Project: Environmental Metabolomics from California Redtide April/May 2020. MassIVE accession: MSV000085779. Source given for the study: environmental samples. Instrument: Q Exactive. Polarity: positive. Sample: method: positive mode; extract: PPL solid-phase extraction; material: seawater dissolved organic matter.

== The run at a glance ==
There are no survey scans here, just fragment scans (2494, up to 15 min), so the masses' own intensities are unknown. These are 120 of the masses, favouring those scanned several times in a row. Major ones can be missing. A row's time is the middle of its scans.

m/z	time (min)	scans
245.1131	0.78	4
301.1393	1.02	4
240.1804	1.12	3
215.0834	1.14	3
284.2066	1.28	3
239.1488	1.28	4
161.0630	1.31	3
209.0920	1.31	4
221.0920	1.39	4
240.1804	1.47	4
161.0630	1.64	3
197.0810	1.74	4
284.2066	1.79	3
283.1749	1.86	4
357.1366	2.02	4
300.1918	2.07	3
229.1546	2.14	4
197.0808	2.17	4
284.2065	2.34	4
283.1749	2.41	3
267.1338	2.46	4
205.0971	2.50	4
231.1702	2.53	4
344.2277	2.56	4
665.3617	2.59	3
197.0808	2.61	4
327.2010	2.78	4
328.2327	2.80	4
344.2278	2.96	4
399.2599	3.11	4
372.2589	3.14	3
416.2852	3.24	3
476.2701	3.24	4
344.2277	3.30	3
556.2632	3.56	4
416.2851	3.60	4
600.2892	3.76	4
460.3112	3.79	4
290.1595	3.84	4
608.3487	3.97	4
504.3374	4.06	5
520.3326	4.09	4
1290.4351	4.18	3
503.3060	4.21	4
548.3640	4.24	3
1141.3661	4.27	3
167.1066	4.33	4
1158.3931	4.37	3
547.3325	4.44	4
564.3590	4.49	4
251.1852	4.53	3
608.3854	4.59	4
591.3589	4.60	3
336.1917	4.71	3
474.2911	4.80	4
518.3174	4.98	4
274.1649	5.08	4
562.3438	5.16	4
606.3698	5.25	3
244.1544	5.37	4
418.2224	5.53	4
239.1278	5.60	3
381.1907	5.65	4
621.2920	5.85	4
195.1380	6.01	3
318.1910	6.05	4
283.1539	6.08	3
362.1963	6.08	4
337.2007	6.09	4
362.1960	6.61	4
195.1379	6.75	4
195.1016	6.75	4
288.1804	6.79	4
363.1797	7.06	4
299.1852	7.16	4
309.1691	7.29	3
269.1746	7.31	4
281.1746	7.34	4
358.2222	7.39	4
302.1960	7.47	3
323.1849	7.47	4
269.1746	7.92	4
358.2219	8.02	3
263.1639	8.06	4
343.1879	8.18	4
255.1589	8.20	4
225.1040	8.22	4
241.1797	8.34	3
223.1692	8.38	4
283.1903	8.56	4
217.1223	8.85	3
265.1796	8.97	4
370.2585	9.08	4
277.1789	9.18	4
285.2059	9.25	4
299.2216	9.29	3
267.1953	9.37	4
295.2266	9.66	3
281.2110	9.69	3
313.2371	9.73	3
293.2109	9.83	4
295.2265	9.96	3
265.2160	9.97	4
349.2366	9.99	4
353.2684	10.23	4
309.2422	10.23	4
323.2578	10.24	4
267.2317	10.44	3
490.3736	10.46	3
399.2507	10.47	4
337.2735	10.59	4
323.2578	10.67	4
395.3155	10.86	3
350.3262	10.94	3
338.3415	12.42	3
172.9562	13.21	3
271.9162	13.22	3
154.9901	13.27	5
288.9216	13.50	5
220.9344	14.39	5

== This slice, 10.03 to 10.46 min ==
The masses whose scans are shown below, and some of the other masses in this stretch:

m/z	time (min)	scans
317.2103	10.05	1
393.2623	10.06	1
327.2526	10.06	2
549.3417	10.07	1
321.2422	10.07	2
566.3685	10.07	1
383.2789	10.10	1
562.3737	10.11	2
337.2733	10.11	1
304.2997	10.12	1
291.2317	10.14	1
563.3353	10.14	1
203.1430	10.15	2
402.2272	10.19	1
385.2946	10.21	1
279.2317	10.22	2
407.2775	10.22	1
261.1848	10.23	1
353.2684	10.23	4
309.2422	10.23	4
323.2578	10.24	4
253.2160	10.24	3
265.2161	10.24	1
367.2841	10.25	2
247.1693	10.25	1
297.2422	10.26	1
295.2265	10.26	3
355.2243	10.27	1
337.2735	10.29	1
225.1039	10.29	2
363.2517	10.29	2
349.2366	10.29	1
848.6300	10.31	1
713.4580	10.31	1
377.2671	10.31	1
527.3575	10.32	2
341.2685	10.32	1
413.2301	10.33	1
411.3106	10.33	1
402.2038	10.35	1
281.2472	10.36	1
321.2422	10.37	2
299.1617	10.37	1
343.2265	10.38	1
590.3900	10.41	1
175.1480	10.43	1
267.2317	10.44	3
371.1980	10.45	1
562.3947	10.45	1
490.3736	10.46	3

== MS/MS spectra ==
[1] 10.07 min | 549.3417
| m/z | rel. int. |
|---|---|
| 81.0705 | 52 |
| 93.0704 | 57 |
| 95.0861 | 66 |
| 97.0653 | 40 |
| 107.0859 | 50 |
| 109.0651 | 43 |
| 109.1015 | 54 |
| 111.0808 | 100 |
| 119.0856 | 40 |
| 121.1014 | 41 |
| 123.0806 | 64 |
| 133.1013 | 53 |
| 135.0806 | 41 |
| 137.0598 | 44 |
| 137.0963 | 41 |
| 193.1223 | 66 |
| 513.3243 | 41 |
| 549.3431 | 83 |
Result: The ion is C31H49O8+.
Peaks: 81.0705: C6H9+; 93.0704: C7H9+; 95.0861: C7H11+; 97.0653: C6H9O+; 107.0859: C8H11+; 109.0651: C7H9O+; 109.1015: C8H13+; 111.0808: C7H11O+; 119.0856: C9H11+; 135.0806: C9H11O+; 137.0598: C8H9O2+; 193.1223: C12H17O2+; 549.3431: C31H49O8+ precursor

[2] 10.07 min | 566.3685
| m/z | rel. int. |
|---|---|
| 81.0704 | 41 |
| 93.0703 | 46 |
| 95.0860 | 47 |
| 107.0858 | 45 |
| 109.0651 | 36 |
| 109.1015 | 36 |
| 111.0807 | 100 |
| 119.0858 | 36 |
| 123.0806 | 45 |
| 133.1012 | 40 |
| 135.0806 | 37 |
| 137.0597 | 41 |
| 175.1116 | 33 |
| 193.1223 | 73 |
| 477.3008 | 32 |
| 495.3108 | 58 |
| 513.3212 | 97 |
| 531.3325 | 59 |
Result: C31H52NO8+; most likely C31H48O8 as [M+NH4]+. No structure assigned.
Peaks: 81.0704: C6H9+; 93.0703: C7H9+; 95.0860: C7H11+; 107.0858: C8H11+; 109.0651: C7H9O+; 109.1015: C8H13+; 111.0807: C7H11O+; 119.0858: C9H11+; 135.0806: C9H11O+; 137.0597: C8H9O2+; 175.1116: C12H15O+; 193.1223: C12H17O2+; 477.3008: C31H41O4+; 495.3108: C31H43O5+; 513.3212: C31H45O6+; 531.3325: C31H47O7+

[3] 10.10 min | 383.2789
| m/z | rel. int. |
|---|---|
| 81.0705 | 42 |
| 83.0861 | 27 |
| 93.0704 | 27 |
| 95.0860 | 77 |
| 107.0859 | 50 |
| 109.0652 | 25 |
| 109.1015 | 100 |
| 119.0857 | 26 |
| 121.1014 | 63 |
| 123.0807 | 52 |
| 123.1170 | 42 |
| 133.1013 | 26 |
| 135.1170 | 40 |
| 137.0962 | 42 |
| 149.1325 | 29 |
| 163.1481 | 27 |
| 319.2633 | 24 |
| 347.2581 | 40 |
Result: Level 3: related to the [M+H]+ ion of Isomuronic acid, CC(=O)CCCCCCCCCCCCCC1OC(=O)C(C)=C1C(=O)O, with +CH4 (+16.0313 Da). (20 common, 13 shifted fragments) Formula C22H38O5, [M+H]+. The link is tentative.
Peaks: 81.0705: C6H9+; 83.0861: C6H11+; 93.0704: C7H9+; 95.0860: C7H11+; 107.0859: C8H11+; 109.0652: C7H9O+; 109.1015: C8H13+; 119.0857: C9H11+; 123.1170: C9H15+; 135.1170: C10H15+; 149.1325: C11H17+; 163.1481: C12H19+; 319.2633: C21H35O2+; 347.2581: C22H35O3+

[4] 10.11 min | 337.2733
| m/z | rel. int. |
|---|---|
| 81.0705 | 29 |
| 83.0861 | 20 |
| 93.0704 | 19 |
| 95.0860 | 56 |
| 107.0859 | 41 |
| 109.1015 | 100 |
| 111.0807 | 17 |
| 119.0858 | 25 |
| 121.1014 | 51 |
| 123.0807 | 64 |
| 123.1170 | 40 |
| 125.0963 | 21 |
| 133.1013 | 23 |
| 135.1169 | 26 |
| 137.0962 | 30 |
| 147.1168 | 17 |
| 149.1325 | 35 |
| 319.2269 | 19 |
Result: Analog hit: FA 20:3 | [M+H]+ | delta +30.0106 | +CH2O. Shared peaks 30, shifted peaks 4. So [M+H]+ of C21H36O3. The formula is firmer than the structure.
Peaks: 81.0705: C6H9+; 83.0861: C6H11+; 93.0704: C7H9+; 95.0860: C7H11+; 107.0859: C8H11+; 109.1015: C8H13+; 111.0807: C7H11O+; 119.0858: C9H11+; 123.1170: C9H15+; 125.0963: C8H13O+; 135.1169: C10H15+; 147.1168: C11H15+; 149.1325: C11H17+

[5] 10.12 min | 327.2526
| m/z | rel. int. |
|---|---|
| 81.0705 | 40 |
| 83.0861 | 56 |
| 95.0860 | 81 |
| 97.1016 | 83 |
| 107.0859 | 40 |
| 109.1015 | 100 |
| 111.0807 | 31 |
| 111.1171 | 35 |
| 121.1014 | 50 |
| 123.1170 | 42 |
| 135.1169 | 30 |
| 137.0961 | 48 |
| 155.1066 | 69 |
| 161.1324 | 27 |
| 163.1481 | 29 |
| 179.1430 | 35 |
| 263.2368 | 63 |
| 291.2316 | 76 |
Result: The ion is C19H35O4+.
Peaks: 81.0705: C6H9+; 83.0861: C6H11+; 95.0860: C7H11+; 97.1016: C7H13+; 107.0859: C8H11+; 109.1015: C8H13+; 111.0807: C7H11O+; 111.1171: C8H15+; 123.1170: C9H15+; 135.1169: C10H15+; 155.1066: C9H15O2+; 161.1324: C12H17+; 163.1481: C12H19+; 179.1430: C12H19O+; 263.2368: C18H31O+; 291.2316: C19H31O2+

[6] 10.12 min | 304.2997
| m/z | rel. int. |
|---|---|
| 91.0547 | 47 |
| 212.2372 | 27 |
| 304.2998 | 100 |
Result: The ion is C21H38N+. Class: Benzene and substituted derivatives.
Peaks: 91.0547: C7H7+; 212.2372: C14H30N+; 304.2998: C21H38N+ precursor

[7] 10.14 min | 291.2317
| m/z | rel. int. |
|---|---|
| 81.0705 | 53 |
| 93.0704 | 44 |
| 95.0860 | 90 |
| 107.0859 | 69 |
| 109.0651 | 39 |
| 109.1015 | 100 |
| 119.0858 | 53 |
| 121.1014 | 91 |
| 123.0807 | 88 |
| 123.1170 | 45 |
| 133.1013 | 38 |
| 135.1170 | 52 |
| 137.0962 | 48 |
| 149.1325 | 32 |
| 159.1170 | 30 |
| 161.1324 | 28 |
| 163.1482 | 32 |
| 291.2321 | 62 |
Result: The ion is C19H31O2+.
Peaks: 81.0705: C6H9+; 93.0704: C7H9+; 95.0860: C7H11+; 107.0859: C8H11+; 109.0651: C7H9O+; 109.1015: C8H13+; 119.0858: C9H11+; 123.1170: C9H15+; 135.1170: C10H15+; 149.1325: C11H17+; 159.1170: C12H15+; 161.1324: C12H17+; 163.1482: C12H19+; 291.2321: C19H31O2+ precursor

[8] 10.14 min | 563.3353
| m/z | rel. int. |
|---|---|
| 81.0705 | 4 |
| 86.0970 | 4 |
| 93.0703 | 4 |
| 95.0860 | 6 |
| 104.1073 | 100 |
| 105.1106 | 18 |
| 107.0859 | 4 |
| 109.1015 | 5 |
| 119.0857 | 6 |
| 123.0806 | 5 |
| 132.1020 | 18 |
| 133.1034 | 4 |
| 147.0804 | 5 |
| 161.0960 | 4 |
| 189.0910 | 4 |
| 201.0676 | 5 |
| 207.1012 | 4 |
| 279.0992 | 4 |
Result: By mass alone: 132.1020 C6H14NO2+, 119.0857 C9H11+, 104.1073 C5H14NO+, 95.0860 C7H11+. Commonly read as 104.1073 (choline), though other structures fit.

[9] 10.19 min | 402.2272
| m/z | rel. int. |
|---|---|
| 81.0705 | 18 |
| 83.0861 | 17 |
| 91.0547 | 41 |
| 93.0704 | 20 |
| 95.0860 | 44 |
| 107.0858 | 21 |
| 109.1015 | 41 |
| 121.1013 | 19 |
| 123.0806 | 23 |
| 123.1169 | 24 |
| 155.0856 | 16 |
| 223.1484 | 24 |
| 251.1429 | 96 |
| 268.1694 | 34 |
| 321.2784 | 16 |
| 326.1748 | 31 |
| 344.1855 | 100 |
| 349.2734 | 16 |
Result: The ion is C23H32NO5+.
Peaks: 81.0705: C6H9+; 83.0861: C6H11+; 91.0547: C7H7+; 93.0704: C7H9+; 95.0860: C7H11+; 107.0858: C8H11+; 109.1015: C8H13+; 123.1169: C9H15+; 155.0856: C12H11+; 223.1484: C17H19+; 251.1429: C18H19O+; 268.1694: C18H22NO+; 326.1748: C20H24NO3+; 344.1855: C20H26NO4+

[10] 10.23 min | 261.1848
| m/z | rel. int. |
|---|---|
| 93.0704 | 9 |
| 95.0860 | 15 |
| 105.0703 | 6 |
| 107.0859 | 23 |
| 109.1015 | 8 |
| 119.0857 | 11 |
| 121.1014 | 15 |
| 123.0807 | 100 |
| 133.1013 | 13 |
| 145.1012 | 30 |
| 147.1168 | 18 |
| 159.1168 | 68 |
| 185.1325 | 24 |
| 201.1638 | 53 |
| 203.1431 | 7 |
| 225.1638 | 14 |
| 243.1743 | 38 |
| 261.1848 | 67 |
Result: The ion is C17H25O2+.
Peaks: 93.0704: C7H9+; 95.0860: C7H11+; 105.0703: C8H9+; 107.0859: C8H11+; 109.1015: C8H13+; 119.0857: C9H11+; 145.1012: C11H13+; 147.1168: C11H15+; 159.1168: C12H15+; 185.1325: C14H17+; 201.1638: C15H21+; 203.1431: C14H19O+; 225.1638: C17H21+; 243.1743: C17H23O+; 261.1848: C17H25O2+ precursor

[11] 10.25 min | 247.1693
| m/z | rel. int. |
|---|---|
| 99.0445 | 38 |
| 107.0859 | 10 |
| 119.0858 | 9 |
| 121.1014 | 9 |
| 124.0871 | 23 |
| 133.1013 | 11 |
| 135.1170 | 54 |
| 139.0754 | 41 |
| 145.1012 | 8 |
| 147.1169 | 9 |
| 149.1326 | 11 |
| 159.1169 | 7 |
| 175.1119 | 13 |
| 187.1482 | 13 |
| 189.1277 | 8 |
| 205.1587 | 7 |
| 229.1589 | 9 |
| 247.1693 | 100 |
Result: The ion is C16H23O2+.
Peaks: 99.0445: C5H7O2+; 107.0859: C8H11+; 119.0858: C9H11+; 135.1170: C10H15+; 139.0754: C8H11O2+; 145.1012: C11H13+; 147.1169: C11H15+; 149.1326: C11H17+; 159.1169: C12H15+; 175.1119: C12H15O+; 187.1482: C14H19+; 189.1277: C13H17O+; 205.1587: C14H21O+; 229.1589: C16H21O+; 247.1693: C16H23O2+ precursor

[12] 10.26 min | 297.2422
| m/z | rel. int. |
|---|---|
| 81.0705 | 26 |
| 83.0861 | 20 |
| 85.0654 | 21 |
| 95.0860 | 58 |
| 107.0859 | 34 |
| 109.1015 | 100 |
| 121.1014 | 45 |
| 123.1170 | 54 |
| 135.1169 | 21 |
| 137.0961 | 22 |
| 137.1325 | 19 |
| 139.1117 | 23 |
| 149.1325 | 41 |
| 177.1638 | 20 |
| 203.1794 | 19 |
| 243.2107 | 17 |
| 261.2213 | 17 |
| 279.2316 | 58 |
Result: The ion is C18H33O3+.
Peaks: 81.0705: C6H9+; 83.0861: C6H11+; 85.0654: C5H9O+; 95.0860: C7H11+; 107.0859: C8H11+; 109.1015: C8H13+; 123.1170: C9H15+; 135.1169: C10H15+; 137.1325: C10H17+; 139.1117: C9H15O+; 149.1325: C11H17+; 177.1638: C13H21+; 203.1794: C15H23+; 243.2107: C18H27+; 261.2213: C18H29O+; 279.2316: C18H31O2+

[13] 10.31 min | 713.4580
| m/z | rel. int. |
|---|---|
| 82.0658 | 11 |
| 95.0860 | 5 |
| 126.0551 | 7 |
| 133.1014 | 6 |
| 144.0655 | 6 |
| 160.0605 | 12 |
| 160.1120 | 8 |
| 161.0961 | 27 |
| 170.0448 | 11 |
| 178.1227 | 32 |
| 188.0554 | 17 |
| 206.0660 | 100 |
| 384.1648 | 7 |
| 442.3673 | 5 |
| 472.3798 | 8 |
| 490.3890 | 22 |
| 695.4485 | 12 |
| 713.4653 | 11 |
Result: Tentative composition C37H65N2O11+.
Peaks: 82.0658: C5H8N+; 95.0860: C7H11+; 126.0551: C6H8NO2+; 144.0655: C6H10NO3+; 160.0605: C6H10NO4+; 160.1120: C11H14N+; 161.0961: C11H13O+; 170.0448: C7H8NO4+; 178.1227: C11H16NO+; 188.0554: C7H10NO5+; 206.0660: C7H12NO6+; 472.3798: C30H50NO3+; 490.3890: C30H52NO4+; 695.4485: C37H63N2O10+; 713.4653: C37H65N2O11+ precursor

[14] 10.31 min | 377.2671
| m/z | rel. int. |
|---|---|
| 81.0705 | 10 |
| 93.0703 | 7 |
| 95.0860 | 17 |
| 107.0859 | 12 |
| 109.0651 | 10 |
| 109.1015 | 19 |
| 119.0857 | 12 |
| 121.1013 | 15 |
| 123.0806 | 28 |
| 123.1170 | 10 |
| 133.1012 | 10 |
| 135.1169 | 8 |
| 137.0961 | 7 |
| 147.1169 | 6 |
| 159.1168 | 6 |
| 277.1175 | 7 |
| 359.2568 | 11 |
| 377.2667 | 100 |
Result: Level 3: related to the [M+H]+ ion of 5-(1,2,4a,5-tetramethyl-7-oxo-3,4,8,8a-tetrahydro-2H-naphthalen-1-yl)-3-methylpentanoic acid, CC1=CC(=O)CC2C1(C)CCC(C)C2(C)CCC(C)CC(=O)O, with +C3H4O (+56.0262 Da). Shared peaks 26, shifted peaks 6. That gives C23H36O4 ([M+H]+). The scaffold is a hypothesis.
Peaks: 81.0705: C6H9+; 93.0703: C7H9+; 95.0860: C7H11+; 107.0859: C8H11+; 109.0651: C7H9O+; 109.1015: C8H13+; 119.0857: C9H11+; 123.1170: C9H15+; 135.1169: C10H15+; 147.1169: C11H15+; 159.1168: C12H15+; 377.2667: C23H37O4+ precursor

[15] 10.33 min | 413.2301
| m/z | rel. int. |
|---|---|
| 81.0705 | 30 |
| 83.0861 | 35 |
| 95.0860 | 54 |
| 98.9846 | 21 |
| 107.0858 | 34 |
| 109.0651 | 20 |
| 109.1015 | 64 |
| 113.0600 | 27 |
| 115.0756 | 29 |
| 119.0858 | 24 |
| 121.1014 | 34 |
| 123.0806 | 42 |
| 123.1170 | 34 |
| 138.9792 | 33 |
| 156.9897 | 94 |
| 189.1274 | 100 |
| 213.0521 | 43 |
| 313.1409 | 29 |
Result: Ranked ion formulas (unconfirmed): C18H38O8P+ 0.21. By mass alone: 123.1170 C9H15+, 119.0858 C9H11+, 115.0756 C6H11O2+, 113.0600 C6H9O2+, 109.1015 C8H13+, 109.0651 C7H9O+, 107.0858 C8H11+, 95.0860 C7H11+, 83.0861 C6H11+, 81.0705 C6H9+.

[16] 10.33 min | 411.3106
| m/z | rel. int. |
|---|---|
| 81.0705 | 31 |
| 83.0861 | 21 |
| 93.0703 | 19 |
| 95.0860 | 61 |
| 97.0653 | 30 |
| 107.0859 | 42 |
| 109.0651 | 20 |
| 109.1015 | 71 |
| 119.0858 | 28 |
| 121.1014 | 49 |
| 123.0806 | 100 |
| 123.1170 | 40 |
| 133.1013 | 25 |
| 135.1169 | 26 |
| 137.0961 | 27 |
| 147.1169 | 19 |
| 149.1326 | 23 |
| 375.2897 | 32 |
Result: C24H43O5+; most likely C24H42O5 as [M+H]+. No structure assigned.
Peaks: 81.0705: C6H9+; 83.0861: C6H11+; 93.0703: C7H9+; 95.0860: C7H11+; 97.0653: C6H9O+; 107.0859: C8H11+; 109.0651: C7H9O+; 109.1015: C8H13+; 119.0858: C9H11+; 123.1170: C9H15+; 135.1169: C10H15+; 147.1169: C11H15+; 149.1326: C11H17+; 375.2897: C24H39O3+

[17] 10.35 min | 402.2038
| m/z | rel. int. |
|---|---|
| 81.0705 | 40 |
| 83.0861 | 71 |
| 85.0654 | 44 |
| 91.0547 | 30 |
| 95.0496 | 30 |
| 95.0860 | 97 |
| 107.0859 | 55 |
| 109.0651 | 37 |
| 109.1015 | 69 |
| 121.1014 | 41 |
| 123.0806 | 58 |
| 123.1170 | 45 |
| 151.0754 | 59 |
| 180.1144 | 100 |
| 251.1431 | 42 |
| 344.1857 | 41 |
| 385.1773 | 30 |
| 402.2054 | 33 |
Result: Ranked ion formulas (unconfirmed): C19H33NO6P+ 0.20. Mass differences fit NH3 to 385.1773. By mass alone: 123.1170 C9H15+, 109.1015 C8H13+, 109.0651 C7H9O+, 107.0859 C8H11+, 95.0860 C7H11+, 95.0496 C6H7O+, 91.0547 C7H7+, 85.0654 C5H9O+, 83.0861 C6H11+, 81.0705 C6H9+. Commonly read as 91.0547 (benzyl or tropylium), though other structures fit.

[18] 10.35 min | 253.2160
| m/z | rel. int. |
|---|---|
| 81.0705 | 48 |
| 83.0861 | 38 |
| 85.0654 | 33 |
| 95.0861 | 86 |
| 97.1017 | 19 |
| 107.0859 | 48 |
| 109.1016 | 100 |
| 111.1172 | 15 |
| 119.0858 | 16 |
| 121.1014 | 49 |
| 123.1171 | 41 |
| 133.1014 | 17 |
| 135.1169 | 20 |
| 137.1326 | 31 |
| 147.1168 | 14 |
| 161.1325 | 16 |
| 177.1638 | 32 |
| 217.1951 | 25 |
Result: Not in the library, but it fragments like FA 20:2 offset by -56.0626 = -C4H8. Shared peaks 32, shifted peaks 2. Formula C16H28O2, [M+H]+. Most simply C4H8 fewer (shorter chain), position undetermined. The scaffold is a hypothesis.
Peaks: 81.0705: C6H9+; 83.0861: C6H11+; 85.0654: C5H9O+; 95.0861: C7H11+; 97.1017: C7H13+; 107.0859: C8H11+; 109.1016: C8H13+; 111.1172: C8H15+; 119.0858: C9H11+; 123.1171: C9H15+; 135.1169: C10H15+; 137.1326: C10H17+; 177.1638: C13H21+; 217.1951: C16H25+

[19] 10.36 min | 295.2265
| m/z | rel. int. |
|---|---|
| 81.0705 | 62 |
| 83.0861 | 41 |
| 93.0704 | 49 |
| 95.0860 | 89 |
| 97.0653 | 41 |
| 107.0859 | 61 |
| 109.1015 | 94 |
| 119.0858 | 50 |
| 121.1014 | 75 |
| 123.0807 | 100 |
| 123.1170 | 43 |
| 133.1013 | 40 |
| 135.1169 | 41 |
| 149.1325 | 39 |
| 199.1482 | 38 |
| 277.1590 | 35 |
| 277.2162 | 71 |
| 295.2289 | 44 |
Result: The ion is C18H31O3+.
Peaks: 81.0705: C6H9+; 83.0861: C6H11+; 93.0704: C7H9+; 95.0860: C7H11+; 97.0653: C6H9O+; 107.0859: C8H11+; 109.1015: C8H13+; 119.0858: C9H11+; 123.1170: C9H15+; 135.1169: C10H15+; 149.1325: C11H17+; 199.1482: C15H19+; 277.2162: C18H29O2+; 295.2289: C18H31O3+ precursor

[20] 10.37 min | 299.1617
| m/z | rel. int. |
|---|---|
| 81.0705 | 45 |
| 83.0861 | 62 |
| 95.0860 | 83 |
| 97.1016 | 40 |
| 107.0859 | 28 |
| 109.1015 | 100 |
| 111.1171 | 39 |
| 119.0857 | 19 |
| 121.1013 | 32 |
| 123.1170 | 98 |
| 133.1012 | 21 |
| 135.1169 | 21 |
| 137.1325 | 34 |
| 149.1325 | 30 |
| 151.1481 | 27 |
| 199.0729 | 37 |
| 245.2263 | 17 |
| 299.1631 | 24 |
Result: The ion is C12H28O6P+. May be an in-source fragment.
Peaks: 81.0705: C6H9+; 83.0861: C6H11+; 95.0860: C7H11+; 97.1016: C7H13+; 107.0859: C8H11+; 109.1015: C8H13+; 111.1171: C8H15+; 119.0857: C9H11+; 123.1170: C9H15+; 135.1169: C10H15+; 137.1325: C10H17+; 149.1325: C11H17+; 151.1481: C11H19+; 199.0729: C6H16O5P+; 299.1631: C12H28O6P+ precursor

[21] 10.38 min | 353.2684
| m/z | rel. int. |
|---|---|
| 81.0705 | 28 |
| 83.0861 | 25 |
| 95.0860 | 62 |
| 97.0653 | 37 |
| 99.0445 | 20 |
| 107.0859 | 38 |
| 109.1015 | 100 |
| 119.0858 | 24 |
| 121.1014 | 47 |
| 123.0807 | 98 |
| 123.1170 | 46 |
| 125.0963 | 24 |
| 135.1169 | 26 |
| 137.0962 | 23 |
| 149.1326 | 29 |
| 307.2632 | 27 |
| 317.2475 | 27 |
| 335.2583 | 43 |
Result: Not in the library, but it fragments like FA 18:2;O offset by +56.0262 = +C3H4O. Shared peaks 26, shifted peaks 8. Formula C21H36O4, [M+H]+. The formula is firmer than the structure.
Peaks: 81.0705: C6H9+; 83.0861: C6H11+; 95.0860: C7H11+; 97.0653: C6H9O+; 107.0859: C8H11+; 109.1015: C8H13+; 119.0858: C9H11+; 123.1170: C9H15+; 125.0963: C8H13O+; 135.1169: C10H15+; 149.1326: C11H17+; 317.2475: C21H33O2+; 335.2583: C21H35O3+

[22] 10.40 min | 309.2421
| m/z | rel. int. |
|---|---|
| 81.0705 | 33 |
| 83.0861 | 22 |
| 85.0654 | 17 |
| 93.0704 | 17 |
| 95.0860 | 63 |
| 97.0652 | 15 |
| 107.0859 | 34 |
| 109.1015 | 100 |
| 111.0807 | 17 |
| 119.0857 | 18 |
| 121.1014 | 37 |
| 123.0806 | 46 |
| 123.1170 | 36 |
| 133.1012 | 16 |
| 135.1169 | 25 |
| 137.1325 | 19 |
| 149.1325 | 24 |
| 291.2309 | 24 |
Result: The ion is C19H33O3+.
Peaks: 81.0705: C6H9+; 83.0861: C6H11+; 85.0654: C5H9O+; 93.0704: C7H9+; 95.0860: C7H11+; 97.0652: C6H9O+; 107.0859: C8H11+; 109.1015: C8H13+; 111.0807: C7H11O+; 119.0857: C9H11+; 123.1170: C9H15+; 135.1169: C10H15+; 137.1325: C10H17+; 149.1325: C11H17+

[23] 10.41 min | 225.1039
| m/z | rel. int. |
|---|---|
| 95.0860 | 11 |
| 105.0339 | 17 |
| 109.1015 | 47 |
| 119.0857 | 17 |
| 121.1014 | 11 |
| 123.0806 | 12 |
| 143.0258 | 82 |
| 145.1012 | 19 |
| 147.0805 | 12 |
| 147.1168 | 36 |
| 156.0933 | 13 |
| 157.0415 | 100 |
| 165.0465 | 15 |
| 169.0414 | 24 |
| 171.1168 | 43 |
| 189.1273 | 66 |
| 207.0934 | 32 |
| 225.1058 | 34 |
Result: C13H18ClO+; most likely C13H17ClO as [M+H]+. No structure assigned.
Peaks: 95.0860: C7H11+; 105.0339: C7H5O+; 109.1015: C8H13+; 119.0857: C9H11+; 143.0258: C7H8ClO+; 145.1012: C11H13+; 147.0805: C10H11O+; 147.1168: C11H15+; 157.0415: C8H10ClO+; 165.0465: C10H10Cl+; 169.0414: C9H10ClO+; 171.1168: C13H15+; 189.1273: C13H17O+; 207.0934: C13H16Cl+; 225.1058: C13H18ClO+ precursor

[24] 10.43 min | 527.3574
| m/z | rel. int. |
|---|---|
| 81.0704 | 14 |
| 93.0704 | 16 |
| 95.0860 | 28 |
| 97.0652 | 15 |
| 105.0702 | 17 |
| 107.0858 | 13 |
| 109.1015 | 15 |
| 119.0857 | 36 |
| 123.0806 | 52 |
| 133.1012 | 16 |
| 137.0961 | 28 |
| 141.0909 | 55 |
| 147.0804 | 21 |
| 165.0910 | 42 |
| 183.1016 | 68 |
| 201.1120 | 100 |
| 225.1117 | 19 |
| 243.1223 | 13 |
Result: Tentative composition C29H51O8+.
Peaks: 81.0704: C6H9+; 93.0704: C7H9+; 95.0860: C7H11+; 97.0652: C6H9O+; 105.0702: C8H9+; 107.0858: C8H11+; 109.1015: C8H13+; 119.0857: C9H11+; 141.0909: C8H13O2+; 147.0804: C10H11O+; 165.0910: C10H13O2+; 183.1016: C10H15O3+; 201.1120: C10H17O4+; 225.1117: C12H17O4+; 243.1223: C12H19O5+

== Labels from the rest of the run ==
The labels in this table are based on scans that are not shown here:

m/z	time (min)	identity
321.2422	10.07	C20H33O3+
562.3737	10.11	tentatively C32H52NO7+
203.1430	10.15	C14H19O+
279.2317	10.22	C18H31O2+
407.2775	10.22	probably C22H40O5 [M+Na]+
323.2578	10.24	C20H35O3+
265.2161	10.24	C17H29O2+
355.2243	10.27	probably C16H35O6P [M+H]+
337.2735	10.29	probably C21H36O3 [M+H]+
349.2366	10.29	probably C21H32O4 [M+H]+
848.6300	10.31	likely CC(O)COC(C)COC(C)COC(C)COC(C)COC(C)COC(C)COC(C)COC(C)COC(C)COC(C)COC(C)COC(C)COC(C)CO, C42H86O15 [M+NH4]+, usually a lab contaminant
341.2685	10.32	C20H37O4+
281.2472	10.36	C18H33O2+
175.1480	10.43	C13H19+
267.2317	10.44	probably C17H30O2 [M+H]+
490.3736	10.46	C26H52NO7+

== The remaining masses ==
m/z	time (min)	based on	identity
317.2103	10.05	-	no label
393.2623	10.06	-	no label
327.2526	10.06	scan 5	C19H35O4+
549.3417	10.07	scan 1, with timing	probably [M+H]+ of the molecule that gives 566.3685 (C31H48O8)
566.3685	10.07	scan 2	probably C31H48O8 [M+NH4]+
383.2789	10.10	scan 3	probably C22H38O5 [M+H]+
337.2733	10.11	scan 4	probably C21H36O3 [M+H]+
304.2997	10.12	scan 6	C21H38N+
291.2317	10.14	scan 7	C19H31O2+
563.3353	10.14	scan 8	no label
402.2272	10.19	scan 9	C23H32NO5+
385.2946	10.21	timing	probably [M+H]+ of the molecule that gives 407.2775 (C22H40O5)
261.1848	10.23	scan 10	C17H25O2+
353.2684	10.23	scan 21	probably C21H36O4 [M+H]+
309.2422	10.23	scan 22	C19H33O3+
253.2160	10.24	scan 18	probably C16H28O2 [M+H]+
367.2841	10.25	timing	probably [M+H-H2O]+ of the molecule that gives 407.2775 (C22H40O5)
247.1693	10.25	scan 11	C16H23O2+
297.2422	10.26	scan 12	C18H33O3+
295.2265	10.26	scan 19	C18H31O3+
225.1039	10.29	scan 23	probably C13H17ClO [M+H]+
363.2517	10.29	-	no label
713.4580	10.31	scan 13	tentatively C37H65N2O11+
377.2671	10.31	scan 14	probably C23H36O4 [M+H]+
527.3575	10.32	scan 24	tentatively C29H51O8+
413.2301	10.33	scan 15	no label
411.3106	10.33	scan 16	probably C24H42O5 [M+H]+
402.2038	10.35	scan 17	no label
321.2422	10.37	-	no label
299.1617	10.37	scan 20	probably C12H28O6P+
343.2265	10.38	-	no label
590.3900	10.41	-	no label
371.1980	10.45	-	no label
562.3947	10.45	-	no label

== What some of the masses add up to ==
- At 10.07 min, 2 masses probably come from one molecule, C31H48O8: 566.3685 [M+NH4]+ and 549.3417 [M+H]+.
- At 10.22 min, 3 masses probably come from one molecule, C22H40O5: 407.2775 [M+Na]+, 385.2946 [M+H]+ and 367.2841 [M+H-H2O]+.